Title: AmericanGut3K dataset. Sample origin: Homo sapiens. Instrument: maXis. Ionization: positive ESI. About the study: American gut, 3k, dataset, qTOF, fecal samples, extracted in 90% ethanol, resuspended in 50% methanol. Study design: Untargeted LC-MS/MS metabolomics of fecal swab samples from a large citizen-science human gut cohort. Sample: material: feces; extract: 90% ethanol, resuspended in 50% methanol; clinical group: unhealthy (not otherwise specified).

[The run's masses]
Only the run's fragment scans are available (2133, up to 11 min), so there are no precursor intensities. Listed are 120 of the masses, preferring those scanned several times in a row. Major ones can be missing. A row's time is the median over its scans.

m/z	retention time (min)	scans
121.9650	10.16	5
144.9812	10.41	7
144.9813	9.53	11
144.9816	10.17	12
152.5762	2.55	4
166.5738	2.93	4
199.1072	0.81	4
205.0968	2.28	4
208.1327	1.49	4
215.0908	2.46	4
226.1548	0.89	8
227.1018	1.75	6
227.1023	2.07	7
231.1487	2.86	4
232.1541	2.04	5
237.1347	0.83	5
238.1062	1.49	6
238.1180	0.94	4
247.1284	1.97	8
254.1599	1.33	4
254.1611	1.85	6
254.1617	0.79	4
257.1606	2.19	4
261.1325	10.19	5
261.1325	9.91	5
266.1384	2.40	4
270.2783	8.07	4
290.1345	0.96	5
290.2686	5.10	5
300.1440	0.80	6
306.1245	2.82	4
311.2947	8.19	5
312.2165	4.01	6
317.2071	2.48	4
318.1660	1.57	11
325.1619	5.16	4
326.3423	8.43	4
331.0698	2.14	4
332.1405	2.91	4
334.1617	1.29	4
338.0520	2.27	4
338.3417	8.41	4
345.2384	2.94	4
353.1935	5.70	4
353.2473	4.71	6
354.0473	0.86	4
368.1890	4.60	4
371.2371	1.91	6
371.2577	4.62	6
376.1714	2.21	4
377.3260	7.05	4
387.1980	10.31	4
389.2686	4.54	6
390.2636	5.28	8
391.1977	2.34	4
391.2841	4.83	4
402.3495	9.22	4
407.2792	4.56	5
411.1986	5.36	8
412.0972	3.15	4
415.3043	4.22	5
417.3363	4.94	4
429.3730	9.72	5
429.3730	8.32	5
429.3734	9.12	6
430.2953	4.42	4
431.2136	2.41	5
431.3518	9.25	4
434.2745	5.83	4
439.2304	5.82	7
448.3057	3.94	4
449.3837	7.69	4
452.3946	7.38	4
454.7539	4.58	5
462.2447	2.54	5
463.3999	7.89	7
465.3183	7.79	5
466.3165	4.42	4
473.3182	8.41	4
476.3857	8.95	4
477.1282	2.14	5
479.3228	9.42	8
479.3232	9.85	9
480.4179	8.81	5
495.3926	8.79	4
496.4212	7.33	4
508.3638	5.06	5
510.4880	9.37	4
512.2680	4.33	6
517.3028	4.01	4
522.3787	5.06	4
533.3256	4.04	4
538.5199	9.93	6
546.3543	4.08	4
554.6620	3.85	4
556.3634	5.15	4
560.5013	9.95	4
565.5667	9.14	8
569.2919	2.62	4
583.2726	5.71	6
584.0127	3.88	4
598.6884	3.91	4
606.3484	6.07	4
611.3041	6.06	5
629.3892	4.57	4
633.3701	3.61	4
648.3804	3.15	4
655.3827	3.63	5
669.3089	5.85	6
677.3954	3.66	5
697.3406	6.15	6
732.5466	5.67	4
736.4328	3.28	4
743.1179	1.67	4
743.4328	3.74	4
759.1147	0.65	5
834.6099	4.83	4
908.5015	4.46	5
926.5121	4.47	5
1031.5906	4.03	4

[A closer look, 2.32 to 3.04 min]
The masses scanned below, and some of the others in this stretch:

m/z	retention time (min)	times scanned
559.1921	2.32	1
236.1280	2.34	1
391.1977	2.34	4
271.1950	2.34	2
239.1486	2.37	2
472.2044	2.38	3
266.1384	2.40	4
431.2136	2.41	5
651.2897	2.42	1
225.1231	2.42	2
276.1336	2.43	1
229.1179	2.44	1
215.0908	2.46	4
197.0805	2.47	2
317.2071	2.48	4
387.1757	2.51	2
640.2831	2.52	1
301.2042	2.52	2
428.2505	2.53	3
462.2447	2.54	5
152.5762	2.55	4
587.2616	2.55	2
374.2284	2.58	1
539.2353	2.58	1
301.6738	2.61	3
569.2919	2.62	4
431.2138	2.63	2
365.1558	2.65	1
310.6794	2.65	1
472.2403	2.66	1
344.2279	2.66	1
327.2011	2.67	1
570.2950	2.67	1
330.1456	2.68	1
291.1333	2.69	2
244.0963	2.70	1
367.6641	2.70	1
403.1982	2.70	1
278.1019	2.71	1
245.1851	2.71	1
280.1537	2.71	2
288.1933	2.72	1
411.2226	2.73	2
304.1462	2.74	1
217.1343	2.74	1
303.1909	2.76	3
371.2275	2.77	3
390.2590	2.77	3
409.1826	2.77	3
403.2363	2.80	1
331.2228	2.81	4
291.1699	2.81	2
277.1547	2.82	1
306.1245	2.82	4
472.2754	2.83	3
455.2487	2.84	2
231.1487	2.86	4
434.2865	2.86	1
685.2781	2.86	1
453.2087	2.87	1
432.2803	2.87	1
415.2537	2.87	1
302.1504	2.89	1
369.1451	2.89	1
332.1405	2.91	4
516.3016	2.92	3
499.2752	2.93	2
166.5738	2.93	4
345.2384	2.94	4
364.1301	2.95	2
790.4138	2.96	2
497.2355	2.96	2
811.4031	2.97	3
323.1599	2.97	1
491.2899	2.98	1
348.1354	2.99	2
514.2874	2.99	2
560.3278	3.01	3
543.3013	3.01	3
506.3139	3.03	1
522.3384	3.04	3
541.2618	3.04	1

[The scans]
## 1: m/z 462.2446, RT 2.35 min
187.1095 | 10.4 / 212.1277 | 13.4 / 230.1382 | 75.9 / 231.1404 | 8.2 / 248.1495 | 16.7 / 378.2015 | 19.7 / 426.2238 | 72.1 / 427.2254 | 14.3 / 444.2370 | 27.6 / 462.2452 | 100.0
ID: C20H36N3O9+; most likely C20H35N3O9 as [M+H]+. No structure assigned. Estimated probability 0.94. Likely class: Carboxylic acids and derivatives.
Annotated peaks:
  187.1095: C11H13N3+•
  212.1277: C11H18NO3+
  230.1382: C11H20NO4+
  248.1495: C11H22NO5+
  378.2015: C19H28N3O5+
  426.2238: C20H32N3O7+ loss of 2 H2O
  462.2452: precursor
Structure candidates for C20H35N3O9 [M+H]+, most likely first:
  9% CCC(C)C(NCC(=O)C(O)C(O)C(O)CO)C(=O)N1CCCC1C(=O)NC(C)C(=O)O (in silico)
  9% CC(C)CC(NCC(=O)C(O)C(O)C(O)CO)C(=O)N1CCCC1C(=O)NC(C)C(=O)O (in silico)
  82% something else

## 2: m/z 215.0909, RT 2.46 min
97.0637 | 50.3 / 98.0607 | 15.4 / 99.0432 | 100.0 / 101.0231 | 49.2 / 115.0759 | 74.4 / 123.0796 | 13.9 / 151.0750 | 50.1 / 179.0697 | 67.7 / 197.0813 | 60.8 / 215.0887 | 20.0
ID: C10H15O5+; most likely C10H14O5 as [M+H]+. No structure assigned. Estimated probability 0.96.
Annotated peaks:
  97.0637: C6H9O+
  99.0432: C5H7O2+
  101.0231: C4H5O3+
  115.0759: C6H11O2+
  123.0796: C8H11O+ loss of C2H4O4
  151.0750: C9H11O2+ loss of CH2O2 + H2O
  179.0697: C10H11O3+ loss of 2 H2O
  197.0813: C10H13O4+ loss of H2O
  215.0887: precursor
Structure candidates for C10H14O5 [M+H]+, most likely first:
  7% 5-(2-methyl-5-oxooxolan-2-yl)-4-oxopentanoic acid, CC1(CC(=O)CCC(=O)O)CCC(=O)O1
  5% CC(=O)CCC(=O)CC(=O)CCC(=O)O (in silico)
  88% something else

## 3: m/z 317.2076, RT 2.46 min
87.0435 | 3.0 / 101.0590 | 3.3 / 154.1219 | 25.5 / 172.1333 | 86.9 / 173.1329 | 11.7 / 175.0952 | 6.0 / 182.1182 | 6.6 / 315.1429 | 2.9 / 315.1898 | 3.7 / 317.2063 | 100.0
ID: C15H29N2O5+; most likely C15H28N2O5 as [M+H]+. No structure assigned. Estimated probability 0.91. Likely class: Carboxylic acids and derivatives.
Annotated peaks:
  154.1219: C9H16NO+
  172.1333: C9H18NO2+
  173.1329: C13H17+
  175.0952: C8H15O4+
  317.2063: precursor
Structure candidates for C15H28N2O5 [M+H]+, most likely first:
  15% CC(C)C(NC(=O)C(NCCCCC(=O)O)C(C)C)C(=O)O (in silico)
  85% something else

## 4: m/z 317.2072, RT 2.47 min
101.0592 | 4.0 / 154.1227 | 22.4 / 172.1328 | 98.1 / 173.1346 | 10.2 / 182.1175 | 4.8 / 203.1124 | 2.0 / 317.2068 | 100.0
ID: C15H29N2O5+; most likely C15H28N2O5 as [M+H]+. No structure assigned. Estimated probability 0.95. Likely class: Carboxylic acids and derivatives.
Annotated peaks:
  101.0592: C5H9O2+
  154.1227: C9H16NO+
  172.1328: C9H18NO2+
  182.1175: C10H16NO2+
  317.2068: precursor
Structure candidates for C15H28N2O5 [M+H]+, most likely first:
  15% CC(C)C(NC(=O)C(NCCCCC(=O)O)C(C)C)C(=O)O (in silico)
  85% something else

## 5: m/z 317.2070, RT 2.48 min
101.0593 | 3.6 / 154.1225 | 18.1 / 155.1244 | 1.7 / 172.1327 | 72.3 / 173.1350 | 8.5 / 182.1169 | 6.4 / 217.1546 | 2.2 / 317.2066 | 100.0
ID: C15H29N2O5+; most likely C15H28N2O5 as [M+H]+. No structure assigned. Estimated probability 0.95. Likely class: Carboxylic acids and derivatives.
Annotated peaks:
  101.0593: C5H9O2+
  154.1225: C9H16NO+
  172.1327: C9H18NO2+
  182.1169: C10H16NO2+
  317.2066: precursor
Structure candidates for C15H28N2O5 [M+H]+, most likely first:
  15% CC(C)C(NC(=O)C(NCCCCC(=O)O)C(C)C)C(=O)O (in silico)
  85% something else

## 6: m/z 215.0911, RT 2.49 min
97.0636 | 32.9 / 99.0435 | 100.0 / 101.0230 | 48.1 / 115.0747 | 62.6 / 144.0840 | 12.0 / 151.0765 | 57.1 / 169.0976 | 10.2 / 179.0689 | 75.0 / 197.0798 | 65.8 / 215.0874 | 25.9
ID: C10H15O5+; most likely C10H14O5 as [M+H]+. No structure assigned. Estimated probability 0.95.
Annotated peaks:
  97.0636: C6H9O+
  99.0435: C5H7O2+
  101.0230: C4H5O3+
  115.0747: C6H11O2+
  179.0689: C10H11O3+ loss of 2 H2O
  197.0798: C10H13O4+ loss of H2O
Structure candidates for C10H14O5 [M+H]+, most likely first:
  7% 5-(2-methyl-5-oxooxolan-2-yl)-4-oxopentanoic acid, CC1(CC(=O)CCC(=O)O)CCC(=O)O1
  5% CC(=O)CCC(=O)CC(=O)CCC(=O)O (in silico)
  88% something else

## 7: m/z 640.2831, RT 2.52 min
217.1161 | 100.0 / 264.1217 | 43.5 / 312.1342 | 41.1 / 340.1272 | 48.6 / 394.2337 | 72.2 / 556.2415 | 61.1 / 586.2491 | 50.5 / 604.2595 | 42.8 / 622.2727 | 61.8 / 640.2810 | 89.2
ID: Losses from the precursor: H2O to 622.2727, 2 H2O to 604.2595, 3 H2O to 586.2491.

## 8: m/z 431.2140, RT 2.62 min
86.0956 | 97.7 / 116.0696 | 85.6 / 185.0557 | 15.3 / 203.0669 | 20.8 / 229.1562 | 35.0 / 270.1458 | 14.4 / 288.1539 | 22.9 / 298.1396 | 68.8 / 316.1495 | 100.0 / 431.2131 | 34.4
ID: C18H31N4O8+; most likely C18H30N4O8 as [M+H]+. No structure assigned. Estimated probability 0.98. Likely class: Polypeptides.
Annotated peaks:
  86.0956: C5H12N+
  116.0696: C5H10NO2+
  185.0557: C7H9N2O4+
  203.0669: C7H11N2O5+
  229.1562: C14H19N3+•
  288.1539: C12H22N3O5+
  298.1396: C13H20N3O5+
  316.1495: C13H22N3O6+
  431.2131: precursor
Structure candidates for C18H30N4O8 [M+H]+, most likely first:
  5% CC(C)CC(NC(=O)C(CO)NC(=O)C(N)CC(=O)O)C(=O)N1CCCC1C(=O)O (in silico)
  5% CCC(C)C(NC(=O)C(CO)NC(=O)C(N)CC(=O)O)C(=O)N1CCCC1C(=O)O (in silico)
  90% something else

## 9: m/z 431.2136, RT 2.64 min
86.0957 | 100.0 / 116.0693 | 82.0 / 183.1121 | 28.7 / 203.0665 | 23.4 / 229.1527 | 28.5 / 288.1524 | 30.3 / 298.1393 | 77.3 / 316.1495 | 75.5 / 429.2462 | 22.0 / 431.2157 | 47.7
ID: C18H31N4O8+; most likely C18H30N4O8 as [M+H]+. No structure assigned. Estimated probability 0.95. Likely class: Polypeptides.
Annotated peaks:
  86.0957: C5H12N+
  183.1121: C9H15N2O2+
  203.0665: C7H11N2O5+
  298.1393: C13H20N3O5+
  316.1495: C13H22N3O6+
  431.2157: precursor
Structure candidates for C18H30N4O8 [M+H]+, most likely first:
  5% CC(C)CC(NC(=O)C(CO)NC(=O)C(N)CC(=O)O)C(=O)N1CCCC1C(=O)O (in silico)
  5% CCC(C)C(NC(=O)C(CO)NC(=O)C(N)CC(=O)O)C(=O)N1CCCC1C(=O)O (in silico)
  90% something else

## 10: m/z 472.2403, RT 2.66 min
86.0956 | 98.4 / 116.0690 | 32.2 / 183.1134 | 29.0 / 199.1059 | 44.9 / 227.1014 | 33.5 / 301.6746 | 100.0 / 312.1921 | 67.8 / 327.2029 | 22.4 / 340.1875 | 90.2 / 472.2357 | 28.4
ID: The ion is C20H34N5O8+. This ion alone may not settle the call. Estimated probability 0.94.
Annotated peaks:
  86.0956: C5H12N+
  199.1059: C7H13N5O2+•
  227.1014: C10H15N2O4+
  312.1921: C15H26N3O4+
  327.2029: C15H27N4O4+
  472.2357: precursor

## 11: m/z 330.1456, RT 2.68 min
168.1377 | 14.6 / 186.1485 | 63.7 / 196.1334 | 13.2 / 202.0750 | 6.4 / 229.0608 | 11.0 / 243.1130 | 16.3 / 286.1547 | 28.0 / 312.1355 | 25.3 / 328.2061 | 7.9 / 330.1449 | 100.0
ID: Best ion formula, uncertain: C17H20N3O4+.

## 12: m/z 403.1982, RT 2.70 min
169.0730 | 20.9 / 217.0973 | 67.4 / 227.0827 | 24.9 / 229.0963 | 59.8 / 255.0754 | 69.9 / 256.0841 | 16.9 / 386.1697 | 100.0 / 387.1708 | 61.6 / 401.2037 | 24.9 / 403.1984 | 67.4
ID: Best ion formula, uncertain: C20H27N4O5+. Estimated probability 0.57.
Annotated peaks:
  169.0730: C8H11NO3+•
  217.0973: C12H13N2O2+
  229.0963: C13H13N2O2+
  255.0754: C14H11N2O3+
  256.0841: C14H12N2O3+•
  386.1697: C20H24N3O5+ loss of NH3
  403.1984: precursor

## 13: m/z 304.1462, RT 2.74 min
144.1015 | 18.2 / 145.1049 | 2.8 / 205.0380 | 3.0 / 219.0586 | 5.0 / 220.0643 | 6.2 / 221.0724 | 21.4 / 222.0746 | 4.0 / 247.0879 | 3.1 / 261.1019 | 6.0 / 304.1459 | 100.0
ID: Best ion formula, uncertain: C16H19FN3O2+. Estimated probability 0.61.
Annotated peaks:
  144.1015: C7H14NO2+
  220.0643: C11H9FN2O2+•
  221.0724: C11H10FN2O2+ loss of C5H9N
  247.0879: C13H12FN2O2+ loss of C3H7N
  261.1019: C14H14FN2O2+ loss of C2H5N
  304.1459: precursor
Structure candidates for C16H18FN3O2 [M+H]+, most likely first:
  11% O=c1ccn(C2CC2)c2cc(N3CCNCC3)c(F)c(O)c12 (in silico)
  4% O=c1ccn(C2CC2)c2c(O)c(N3CCNCC3)c(F)cc12 (in silico)
  85% something else

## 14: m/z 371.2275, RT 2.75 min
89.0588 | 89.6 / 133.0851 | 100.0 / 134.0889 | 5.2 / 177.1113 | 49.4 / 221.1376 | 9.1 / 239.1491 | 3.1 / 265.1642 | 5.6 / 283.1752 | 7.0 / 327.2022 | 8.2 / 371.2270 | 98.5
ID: The ion is C16H35O9+. Estimated probability 0.99. Likely class: Organooxygen compounds.
Annotated peaks:
  89.0588: C4H9O2+
  133.0851: C6H13O3+
  177.1113: C8H17O4+
  221.1376: C10H21O5+
  265.1642: C12H25O6+
  283.1752: C12H27O7+ loss of C4H8O2
  327.2022: C14H31O8+ loss of C2H4O
  371.2270: precursor

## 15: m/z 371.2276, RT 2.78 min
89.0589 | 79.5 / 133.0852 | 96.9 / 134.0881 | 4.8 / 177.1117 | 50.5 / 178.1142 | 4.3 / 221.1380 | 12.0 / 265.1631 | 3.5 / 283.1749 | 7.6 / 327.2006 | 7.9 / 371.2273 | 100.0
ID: The ion is C16H35O9+. Estimated probability 0.99. Likely class: Organooxygen compounds.
Annotated peaks:
  89.0589: C4H9O2+
  133.0852: C6H13O3+
  177.1117: C8H17O4+
  221.1380: C10H21O5+
  283.1749: C12H27O7+ loss of C4H8O2
  327.2006: C14H31O8+ loss of C2H4O
  371.2273: precursor

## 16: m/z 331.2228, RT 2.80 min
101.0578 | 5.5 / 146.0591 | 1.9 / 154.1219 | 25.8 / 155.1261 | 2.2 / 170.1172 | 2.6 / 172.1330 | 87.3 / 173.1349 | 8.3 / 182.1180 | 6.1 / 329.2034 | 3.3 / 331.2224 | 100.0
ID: C16H31N2O5+; most likely C16H30N2O5 as [M+H]+. No structure assigned. Estimated probability 0.94. Likely class: Carboxylic acids and derivatives.
Annotated peaks:
  154.1219: C9H16NO+
  172.1330: C9H18NO2+
  182.1180: C10H16NO2+
  331.2224: precursor

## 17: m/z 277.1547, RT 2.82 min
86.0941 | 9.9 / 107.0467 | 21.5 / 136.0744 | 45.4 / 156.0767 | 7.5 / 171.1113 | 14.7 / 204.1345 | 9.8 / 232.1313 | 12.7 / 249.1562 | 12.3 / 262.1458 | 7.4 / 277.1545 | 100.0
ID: C15H21N2O3+; most likely C15H20N2O3 as [M+H]+. No structure assigned.

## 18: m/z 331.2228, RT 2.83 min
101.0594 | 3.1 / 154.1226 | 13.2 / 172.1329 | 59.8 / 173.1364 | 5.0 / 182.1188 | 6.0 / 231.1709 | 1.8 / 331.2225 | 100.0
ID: C16H31N2O5+; most likely C16H30N2O5 as [M+H]+. No structure assigned. Estimated probability 0.94. Likely class: Carboxylic acids and derivatives.
Annotated peaks:
  101.0594: C5H9O2+
  154.1226: C9H16NO+
  172.1329: C9H18NO2+
  331.2225: precursor

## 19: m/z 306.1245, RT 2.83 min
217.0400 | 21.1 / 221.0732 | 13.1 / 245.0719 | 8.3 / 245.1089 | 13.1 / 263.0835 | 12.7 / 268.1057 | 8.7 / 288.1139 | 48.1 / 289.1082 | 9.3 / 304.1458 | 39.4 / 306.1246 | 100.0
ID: C15H17FN3O3+; most likely C15H16FN3O3 as [M+H]+. No structure assigned. Estimated probability 0.97. Likely class: Quinolines and derivatives.
Annotated peaks:
  217.0400: C11H6FN2O2+ loss of C4H11NO
  245.0719: C13H10FN2O2+ loss of C2H7NO
  245.1089: C14H14FN2O+ loss of CH3NO2
  263.0835: C13H12FN2O3+ loss of C2H5N
  288.1139: C15H15FN3O2+ loss of H2O
  306.1246: precursor
Structure candidates for C15H16FN3O3 [M+H]+, most likely first:
  39% NCCNc1cc2c(cc1F)c(=O)c(C(=O)O)cn2C1CC1
  8% NCCN(F)c1ccc2c(=O)c(C(=O)O)cn(C3CC3)c2c1
  53% something else

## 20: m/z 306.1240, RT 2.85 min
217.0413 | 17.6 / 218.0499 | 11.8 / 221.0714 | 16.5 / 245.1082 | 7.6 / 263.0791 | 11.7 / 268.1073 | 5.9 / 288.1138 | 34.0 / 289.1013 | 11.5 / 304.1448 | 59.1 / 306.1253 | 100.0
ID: C15H17FN3O3+; most likely C15H16FN3O3 as [M+H]+. No structure assigned.

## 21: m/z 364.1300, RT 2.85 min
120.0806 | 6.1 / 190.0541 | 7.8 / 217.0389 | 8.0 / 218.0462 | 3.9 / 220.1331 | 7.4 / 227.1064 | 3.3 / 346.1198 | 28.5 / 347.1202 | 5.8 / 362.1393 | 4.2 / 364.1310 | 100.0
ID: Best ion formula, uncertain: C17H19FN3O5+. Estimated probability 0.57.
Annotated peaks:
  120.0806: C8H10N+
  190.0541: C10H7FN2O+•
  218.0462: C8H9FNO5+
  220.1331: C13H18NO2+
  346.1198: C17H17FN3O4+ loss of H2O
  364.1310: precursor

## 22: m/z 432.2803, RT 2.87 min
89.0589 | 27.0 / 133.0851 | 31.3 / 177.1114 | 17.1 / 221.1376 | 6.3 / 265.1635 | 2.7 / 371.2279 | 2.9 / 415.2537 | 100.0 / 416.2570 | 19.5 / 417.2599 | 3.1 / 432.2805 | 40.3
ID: Likely Nonaethylene glycol, OCCOCCOCCOCCOCCOCCOCCOCCOCCO (C18H38O10, [M+NH4]+). Estimated probability 0.87. Likely class: Organooxygen compounds.
Annotated peaks:
  89.0589: C4H9O2+
  133.0851: C6H13O3+
  177.1114: C8H17O4+
  221.1376: C10H21O5+
  415.2537: C18H39O10+ loss of NH3
  432.2805: precursor
Structure candidates for C18H38O10 [M+NH4]+, most likely first:
  87% Nonaethylene glycol, OCCOCCOCCOCCOCCOCCOCCOCCOCCO
  13% something else

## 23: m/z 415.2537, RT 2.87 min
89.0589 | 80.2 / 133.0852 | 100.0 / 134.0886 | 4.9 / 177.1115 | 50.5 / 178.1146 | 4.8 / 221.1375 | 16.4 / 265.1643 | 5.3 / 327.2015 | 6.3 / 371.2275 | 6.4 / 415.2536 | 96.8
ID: Appears at about the same time as scan 22, and together they fit one molecule, C18H38O10, as [M+NH4]+ there and [M+H]+ here. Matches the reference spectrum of Nonaethylene glycol. Formula C18H38O10, ion [M+H]+, structure OCCOCCOCCOCCOCCOCCOCCOCCOCCO. A positional isomer or stereoisomer could give the same spectrum. Class: Organooxygen compounds.
Annotated peaks:
  89.0589: C4H9O2+
  133.0852: C6H13O3+
  177.1115: C8H17O4+
  221.1375: C10H21O5+
  265.1643: C12H25O6+
  327.2015: C14H31O8+ loss of C4H8O2
  371.2275: C16H35O9+ loss of C2H4O
  415.2536: precursor

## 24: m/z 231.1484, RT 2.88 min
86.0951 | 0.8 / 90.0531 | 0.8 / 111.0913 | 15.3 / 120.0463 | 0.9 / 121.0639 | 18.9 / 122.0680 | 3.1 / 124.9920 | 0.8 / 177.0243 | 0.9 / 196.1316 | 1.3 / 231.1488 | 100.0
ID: C14H19N2O+; most likely C14H18N2O as [M+H]+. No structure assigned. This scan alone may not settle the call. Estimated probability 0.80.
Annotated peaks:
  111.0913: C6H11N2+
  121.0639: C8H9O+
  231.1488: precursor

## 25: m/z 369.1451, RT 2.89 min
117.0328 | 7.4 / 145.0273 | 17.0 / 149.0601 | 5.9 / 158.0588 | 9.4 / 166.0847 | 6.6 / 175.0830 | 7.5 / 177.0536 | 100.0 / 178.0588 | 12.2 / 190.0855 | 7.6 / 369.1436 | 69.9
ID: C20H21N2O5+; most likely C20H20N2O5 as [M+H]+. No structure assigned. Estimated probability 0.84.
Annotated peaks:
  117.0328: C8H5O+
  145.0273: C9H5O2+
  149.0601: C9H9O2+
  158.0588: C10H8NO+
  177.0536: C10H9O3+
  190.0855: C11H12NO2+
  369.1436: precursor

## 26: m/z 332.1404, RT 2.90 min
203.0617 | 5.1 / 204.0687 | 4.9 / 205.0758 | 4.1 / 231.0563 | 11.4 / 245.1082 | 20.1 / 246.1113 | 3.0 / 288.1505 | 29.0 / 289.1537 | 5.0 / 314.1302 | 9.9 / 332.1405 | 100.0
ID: The ion is C17H19FN3O3+. Estimated probability 1.00. Likely class: Quinolines and derivatives.
Annotated peaks:
  203.0617: C11H8FN2O+
  231.0563: C12H8FN2O2+
  245.1082: C14H14FN2O+ loss of C3H5NO2
  288.1505: C16H19FN3O+ loss of CO2
  314.1302: C17H17FN3O2+ loss of H2O
  332.1405: precursor

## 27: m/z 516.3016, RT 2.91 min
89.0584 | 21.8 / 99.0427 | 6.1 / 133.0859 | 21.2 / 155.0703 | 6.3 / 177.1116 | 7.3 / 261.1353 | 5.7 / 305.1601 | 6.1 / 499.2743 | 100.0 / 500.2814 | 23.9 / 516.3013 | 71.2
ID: C22H46NO12+; most likely C22H42O12 as [M+NH4]+. No structure assigned. Estimated probability 0.81.
Annotated peaks:
  133.0859: C6H13O3+
  155.0703: C8H11O3+
  177.1116: C8H17O4+
  499.2743: C22H43O12+ loss of NH3
  516.3013: precursor
Structure candidates for C22H42O12 [M+NH4]+, most likely first:
  46% OCCOCCOCCOCCOC1COC2C(OCCOCCOCCOCCO)COC12
  7% O=C(CCCCC(=O)OCCOCCOCCOCCO)OCCOCCOCCOCCO
  47% something else

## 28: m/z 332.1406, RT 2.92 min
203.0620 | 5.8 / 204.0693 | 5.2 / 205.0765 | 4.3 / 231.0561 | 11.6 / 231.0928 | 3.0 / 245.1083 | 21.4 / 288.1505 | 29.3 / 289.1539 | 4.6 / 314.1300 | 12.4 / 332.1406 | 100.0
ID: The ion is C17H19FN3O3+. Estimated probability 1.00. Likely class: Quinolines and derivatives.
Annotated peaks:
  203.0620: C11H8FN2O+
  204.0693: C11H9FN2O+•
  231.0561: C12H8FN2O2+
  231.0928: C13H12FN2O+
  245.1083: C14H14FN2O+ loss of C3H5NO2
  288.1505: C16H19FN3O+ loss of CO2
  314.1300: C17H17FN3O2+ loss of H2O
  332.1406: precursor

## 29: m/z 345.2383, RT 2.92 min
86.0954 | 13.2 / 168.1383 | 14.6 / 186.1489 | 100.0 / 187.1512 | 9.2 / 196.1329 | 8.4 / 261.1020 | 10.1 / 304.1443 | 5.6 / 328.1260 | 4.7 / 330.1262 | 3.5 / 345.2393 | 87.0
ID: C17H33N2O5+; most likely C17H32N2O5 as [M+H]+. No structure assigned. Estimated probability 0.91. Likely class: Carboxylic acids and derivatives.
Annotated peaks:
  86.0954: C5H12N+
  168.1383: C10H18NO+
  186.1489: C10H20NO2+
  196.1329: C11H18NO2+
  345.2393: precursor

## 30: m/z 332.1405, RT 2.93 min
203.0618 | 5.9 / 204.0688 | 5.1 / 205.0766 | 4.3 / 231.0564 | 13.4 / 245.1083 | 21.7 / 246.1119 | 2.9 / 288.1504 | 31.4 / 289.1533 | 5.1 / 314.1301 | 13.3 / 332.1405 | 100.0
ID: The ion is C17H19FN3O3+. Estimated probability 1.00. Likely class: Quinolines and derivatives.
Annotated peaks:
  203.0618: C11H8FN2O+
  231.0564: C12H8FN2O2+
  245.1083: C14H14FN2O+ loss of C3H5NO2
  288.1504: C16H19FN3O+ loss of CO2
  314.1301: C17H17FN3O2+ loss of H2O
  332.1405: precursor

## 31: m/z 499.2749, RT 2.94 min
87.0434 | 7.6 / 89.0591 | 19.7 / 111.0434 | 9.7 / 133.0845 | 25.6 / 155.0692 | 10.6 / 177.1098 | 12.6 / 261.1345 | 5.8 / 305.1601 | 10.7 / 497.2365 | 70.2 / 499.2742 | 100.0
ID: Comes out with scan 27, and together they fit one molecule, C22H42O12, as [M+NH4]+ there and [M+H]+ here. That would make the ion C22H43O12+.

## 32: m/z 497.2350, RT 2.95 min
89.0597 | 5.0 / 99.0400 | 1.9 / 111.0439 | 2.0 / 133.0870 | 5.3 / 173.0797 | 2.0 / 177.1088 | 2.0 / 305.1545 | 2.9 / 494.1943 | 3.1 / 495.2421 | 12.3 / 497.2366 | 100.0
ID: Fragments with one fitting formula: 111.0439 C6H7O2+, 89.0597 C4H9O2+. Often a marker: 89.0597 (polyethylene glycol unit); isomers are possible.

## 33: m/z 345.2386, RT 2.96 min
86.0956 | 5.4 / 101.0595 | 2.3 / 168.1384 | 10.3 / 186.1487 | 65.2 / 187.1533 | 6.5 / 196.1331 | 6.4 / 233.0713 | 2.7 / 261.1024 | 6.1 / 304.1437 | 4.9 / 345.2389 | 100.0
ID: C17H33N2O5+; most likely C17H32N2O5 as [M+H]+. No structure assigned. Estimated probability 0.92. Likely class: Carboxylic acids and derivatives.
Annotated peaks:
  86.0956: C5H12N+
  168.1384: C10H18NO+
  186.1487: C10H20NO2+
  196.1331: C11H18NO2+
  345.2389: precursor

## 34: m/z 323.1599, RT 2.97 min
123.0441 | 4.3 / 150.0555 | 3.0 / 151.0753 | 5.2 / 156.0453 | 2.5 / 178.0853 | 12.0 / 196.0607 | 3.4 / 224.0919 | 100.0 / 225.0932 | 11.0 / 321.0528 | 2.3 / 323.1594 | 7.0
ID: C16H23N2O5+; most likely C16H22N2O5 as [M+H]+. No structure assigned. This scan alone may not settle the call. Estimated probability 0.71.
Annotated peaks:
  123.0441: C7H7O2+
  151.0753: C9H11O2+
  178.0853: C10H12NO2+
  224.0919: C11H14NO4+ loss of C5H9NO
  323.1594: precursor

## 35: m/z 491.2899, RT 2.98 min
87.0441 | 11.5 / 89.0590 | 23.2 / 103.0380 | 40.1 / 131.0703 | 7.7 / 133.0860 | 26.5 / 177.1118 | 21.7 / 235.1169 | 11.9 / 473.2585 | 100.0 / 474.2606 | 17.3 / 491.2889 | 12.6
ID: Fragments with one fitting formula: 133.0860 C6H13O3+, 131.0703 C6H11O3+, 103.0380 C4H7O3+, 89.0590 C4H9O2+, 87.0441 C4H7O2+. Often a marker: 133.0860 (polyethylene glycol unit), 89.0590 (polyethylene glycol unit); isomers are possible.

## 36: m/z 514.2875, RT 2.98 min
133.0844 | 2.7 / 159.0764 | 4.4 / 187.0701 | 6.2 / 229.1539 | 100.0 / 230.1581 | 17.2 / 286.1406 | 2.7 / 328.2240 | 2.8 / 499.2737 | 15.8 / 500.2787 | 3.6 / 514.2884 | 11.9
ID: C23H40N5O8+; most likely C23H39N5O8 as [M+H]+. No structure assigned. Estimated probability 0.92.
Annotated peaks:
  159.0764: C6H11N2O3+
  187.0701: C7H11N2O4+
  229.1539: C11H21N2O3+
  514.2884: precursor

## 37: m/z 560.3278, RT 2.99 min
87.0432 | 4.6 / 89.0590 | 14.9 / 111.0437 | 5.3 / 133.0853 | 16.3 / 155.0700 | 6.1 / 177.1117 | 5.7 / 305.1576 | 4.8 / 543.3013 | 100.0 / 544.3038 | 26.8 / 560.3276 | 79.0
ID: C24H50NO13+; most likely C24H46O13 as [M+NH4]+. No structure assigned. Estimated probability 0.96.
Annotated peaks:
  87.0432: C4H7O2+
  89.0590: C4H9O2+
  111.0437: C6H7O2+
  133.0853: C6H13O3+
  155.0700: C8H11O3+
  177.1117: C8H17O4+
  305.1576: C14H25O7+
  543.3013: C24H47O13+ loss of NH3
  560.3276: precursor

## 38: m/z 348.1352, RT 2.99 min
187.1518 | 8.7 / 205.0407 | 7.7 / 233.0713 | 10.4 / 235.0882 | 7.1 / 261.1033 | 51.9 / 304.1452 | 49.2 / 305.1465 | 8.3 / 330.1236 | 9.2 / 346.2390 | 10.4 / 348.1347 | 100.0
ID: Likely Ofloxacin impurity e, CC1COc2c(N3CCNCC3)c(F)cc3c(=O)c(C(=O)O)cn1c23 (C17H18FN3O4, [M+H]+). Estimated probability 0.73. Likely class: Quinolines and derivatives.
Annotated peaks:
  205.0407: C10H6FN2O2+
  235.0882: C12H12FN2O2+
  261.1033: C14H14FN2O2+ loss of C3H5NO2
  304.1452: C16H19FN3O2+ loss of CO2
  330.1236: C17H17FN3O3+ loss of H2O
  348.1347: precursor
Structure candidates for C17H18FN3O4 [M+H]+, most likely first:
  73% Ofloxacin impurity e, CC1COc2c(N3CCNCC3)c(F)cc3c(=O)c(C(=O)O)cn1c23
  27% something else

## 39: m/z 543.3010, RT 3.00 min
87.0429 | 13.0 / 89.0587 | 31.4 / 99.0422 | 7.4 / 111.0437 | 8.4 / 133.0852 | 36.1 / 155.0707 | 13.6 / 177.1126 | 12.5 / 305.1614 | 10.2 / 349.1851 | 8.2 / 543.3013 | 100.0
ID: Comes out with scan 37, and the two masses fit one molecule, C24H46O13, as [M+NH4]+ there and [M+H]+ here. So this ion is probably C24H47O13+.
Annotated peaks:
  87.0429: C4H7O2+
  89.0587: C4H9O2+
  111.0437: C6H7O2+
  133.0852: C6H13O3+
  155.0707: C8H11O3+
  177.1126: C8H17O4+
  349.1851: C16H29O8+
  543.3013: precursor

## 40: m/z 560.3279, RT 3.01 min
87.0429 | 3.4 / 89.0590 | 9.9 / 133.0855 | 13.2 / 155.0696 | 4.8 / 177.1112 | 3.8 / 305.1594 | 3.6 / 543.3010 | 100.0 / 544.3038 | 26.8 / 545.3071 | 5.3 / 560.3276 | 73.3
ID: C24H50NO13+; most likely C24H46O13 as [M+NH4]+. No structure assigned. Estimated probability 0.95.
Annotated peaks:
  89.0590: C4H9O2+
  133.0855: C6H13O3+
  155.0696: C8H11O3+
  543.3010: C24H47O13+ loss of NH3
  560.3276: precursor

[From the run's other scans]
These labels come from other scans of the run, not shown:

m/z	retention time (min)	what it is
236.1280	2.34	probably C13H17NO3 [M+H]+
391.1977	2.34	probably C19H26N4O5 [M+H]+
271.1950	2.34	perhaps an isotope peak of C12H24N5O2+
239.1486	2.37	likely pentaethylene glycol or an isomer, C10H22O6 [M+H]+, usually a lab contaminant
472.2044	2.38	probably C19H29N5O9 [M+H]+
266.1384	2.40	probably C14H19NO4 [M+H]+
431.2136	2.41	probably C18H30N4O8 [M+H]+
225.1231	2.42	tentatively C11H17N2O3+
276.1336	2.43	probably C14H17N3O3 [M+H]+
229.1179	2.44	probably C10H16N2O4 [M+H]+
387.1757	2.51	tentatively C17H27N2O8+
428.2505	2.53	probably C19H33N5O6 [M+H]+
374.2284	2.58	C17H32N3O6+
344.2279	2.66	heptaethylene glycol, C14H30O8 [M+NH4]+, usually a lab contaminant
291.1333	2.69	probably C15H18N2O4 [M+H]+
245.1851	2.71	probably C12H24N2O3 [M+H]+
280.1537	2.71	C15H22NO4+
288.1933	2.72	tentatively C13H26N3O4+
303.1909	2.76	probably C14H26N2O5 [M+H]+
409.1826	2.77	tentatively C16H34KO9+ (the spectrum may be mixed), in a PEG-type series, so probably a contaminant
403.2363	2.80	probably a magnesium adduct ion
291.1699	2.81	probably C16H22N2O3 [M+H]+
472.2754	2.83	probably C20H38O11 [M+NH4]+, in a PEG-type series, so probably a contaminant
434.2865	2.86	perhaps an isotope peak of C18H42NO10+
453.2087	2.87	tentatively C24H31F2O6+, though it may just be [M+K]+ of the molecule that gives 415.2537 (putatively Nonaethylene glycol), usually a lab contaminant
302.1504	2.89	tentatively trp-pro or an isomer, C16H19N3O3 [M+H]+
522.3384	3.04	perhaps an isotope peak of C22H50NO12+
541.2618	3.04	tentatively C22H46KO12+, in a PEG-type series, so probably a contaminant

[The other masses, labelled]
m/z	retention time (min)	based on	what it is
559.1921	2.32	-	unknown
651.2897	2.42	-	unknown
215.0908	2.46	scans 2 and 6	probably C10H14O5 [M+H]+
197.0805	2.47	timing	probably [M+H-H2O]+ of the molecule that gives 215.0908 (C10H14O5)
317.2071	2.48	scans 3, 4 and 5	probably C15H28N2O5 [M+H]+
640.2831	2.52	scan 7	unknown
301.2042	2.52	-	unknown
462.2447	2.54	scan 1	probably C20H35N3O9 [M+H]+
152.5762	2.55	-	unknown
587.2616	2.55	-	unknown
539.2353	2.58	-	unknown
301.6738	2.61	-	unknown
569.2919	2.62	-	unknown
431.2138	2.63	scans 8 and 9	probably C18H30N4O8 [M+H]+
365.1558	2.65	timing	probably [M+K]+ of the molecule that gives 344.2279 (heptaethylene glycol), usually a lab contaminant
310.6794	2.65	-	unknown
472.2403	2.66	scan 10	probably C20H34N5O8+
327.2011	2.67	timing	probably [M+H]+ of the molecule that gives 344.2279 (heptaethylene glycol), usually a lab contaminant
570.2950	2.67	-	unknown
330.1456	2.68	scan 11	tentatively C17H20N3O4+
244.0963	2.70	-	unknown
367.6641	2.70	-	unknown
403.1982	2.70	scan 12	tentatively C20H27N4O5+
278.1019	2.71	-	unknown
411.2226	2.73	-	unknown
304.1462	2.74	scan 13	tentatively C16H19FN3O2+
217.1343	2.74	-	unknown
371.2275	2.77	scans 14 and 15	C16H35O9+
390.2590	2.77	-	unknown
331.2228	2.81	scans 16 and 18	probably C16H30N2O5 [M+H]+
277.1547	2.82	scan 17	probably C15H20N2O3 [M+H]+
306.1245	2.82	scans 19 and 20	probably C15H16FN3O3 [M+H]+
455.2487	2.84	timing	probably [M+H]+ of the molecule that gives 472.2754 (C20H38O11), in a PEG-type series, so probably a contaminant
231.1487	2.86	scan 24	probably C14H18N2O [M+H]+
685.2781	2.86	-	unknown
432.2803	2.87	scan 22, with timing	probably [M+NH4]+ of the molecule that gives 415.2537 (putatively Nonaethylene glycol), usually a lab contaminant
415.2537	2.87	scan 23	putatively Nonaethylene glycol, C18H38O10 [M+H]+, usually a lab contaminant
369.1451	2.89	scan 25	probably C20H20N2O5 [M+H]+
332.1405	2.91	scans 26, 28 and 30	C17H19FN3O3+
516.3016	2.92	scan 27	probably C22H42O12 [M+NH4]+, in a PEG-type series, so probably a contaminant
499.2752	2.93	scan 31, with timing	probably [M+H]+ of the molecule that gives 516.3016 (C22H42O12), in a PEG-type series, so probably a contaminant
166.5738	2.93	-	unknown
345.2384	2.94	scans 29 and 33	probably C17H32N2O5 [M+H]+
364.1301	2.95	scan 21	tentatively C17H19FN3O5+
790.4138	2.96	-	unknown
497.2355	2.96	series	likely an ethoxylated polymer, one of a series with steps of C2H4O
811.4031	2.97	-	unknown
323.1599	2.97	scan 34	probably C16H22N2O5 [M+H]+
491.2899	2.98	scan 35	unknown
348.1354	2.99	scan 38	likely Ofloxacin impurity e, C17H18FN3O4 [M+H]+
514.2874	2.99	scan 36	probably C23H39N5O8 [M+H]+
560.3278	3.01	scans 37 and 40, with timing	probably [M+NH4]+ of the molecule that gives 543.3013 (C24H46O13)
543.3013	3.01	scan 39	probably C24H46O13 [M+H]+
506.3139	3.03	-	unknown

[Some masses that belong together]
- At 2.46 min, 2 masses probably come from one molecule, C10H14O5: 215.0908 [M+H]+ and 197.0805 [M+H-H2O]+.
- At 2.66 min, 3 masses probably come from one molecule, heptaethylene glycol (C14H30O8), usually a lab contaminant: 344.2279 [M+NH4]+, 327.2011 [M+H]+ and 365.1558 [M+K]+.
- At 2.83 min, 2 masses probably come from one molecule, C20H38O11, in a PEG-type series, so probably a contaminant: 472.2754 [M+NH4]+ and 455.2487 [M+H]+.
- At 2.87 min, 2 masses probably come from one molecule, putatively Nonaethylene glycol (C18H38O10), usually a lab contaminant: 415.2537 [M+H]+ and 432.2803 [M+NH4]+.
- At 2.92 min, 2 masses probably come from one molecule, C22H42O12, in a PEG-type series, so probably a contaminant: 516.3016 [M+NH4]+ and 499.2752 [M+H]+.
- At 3.01 min, 2 masses probably come from one molecule, C24H46O13: 543.3013 [M+H]+ and 560.3278 [M+NH4]+.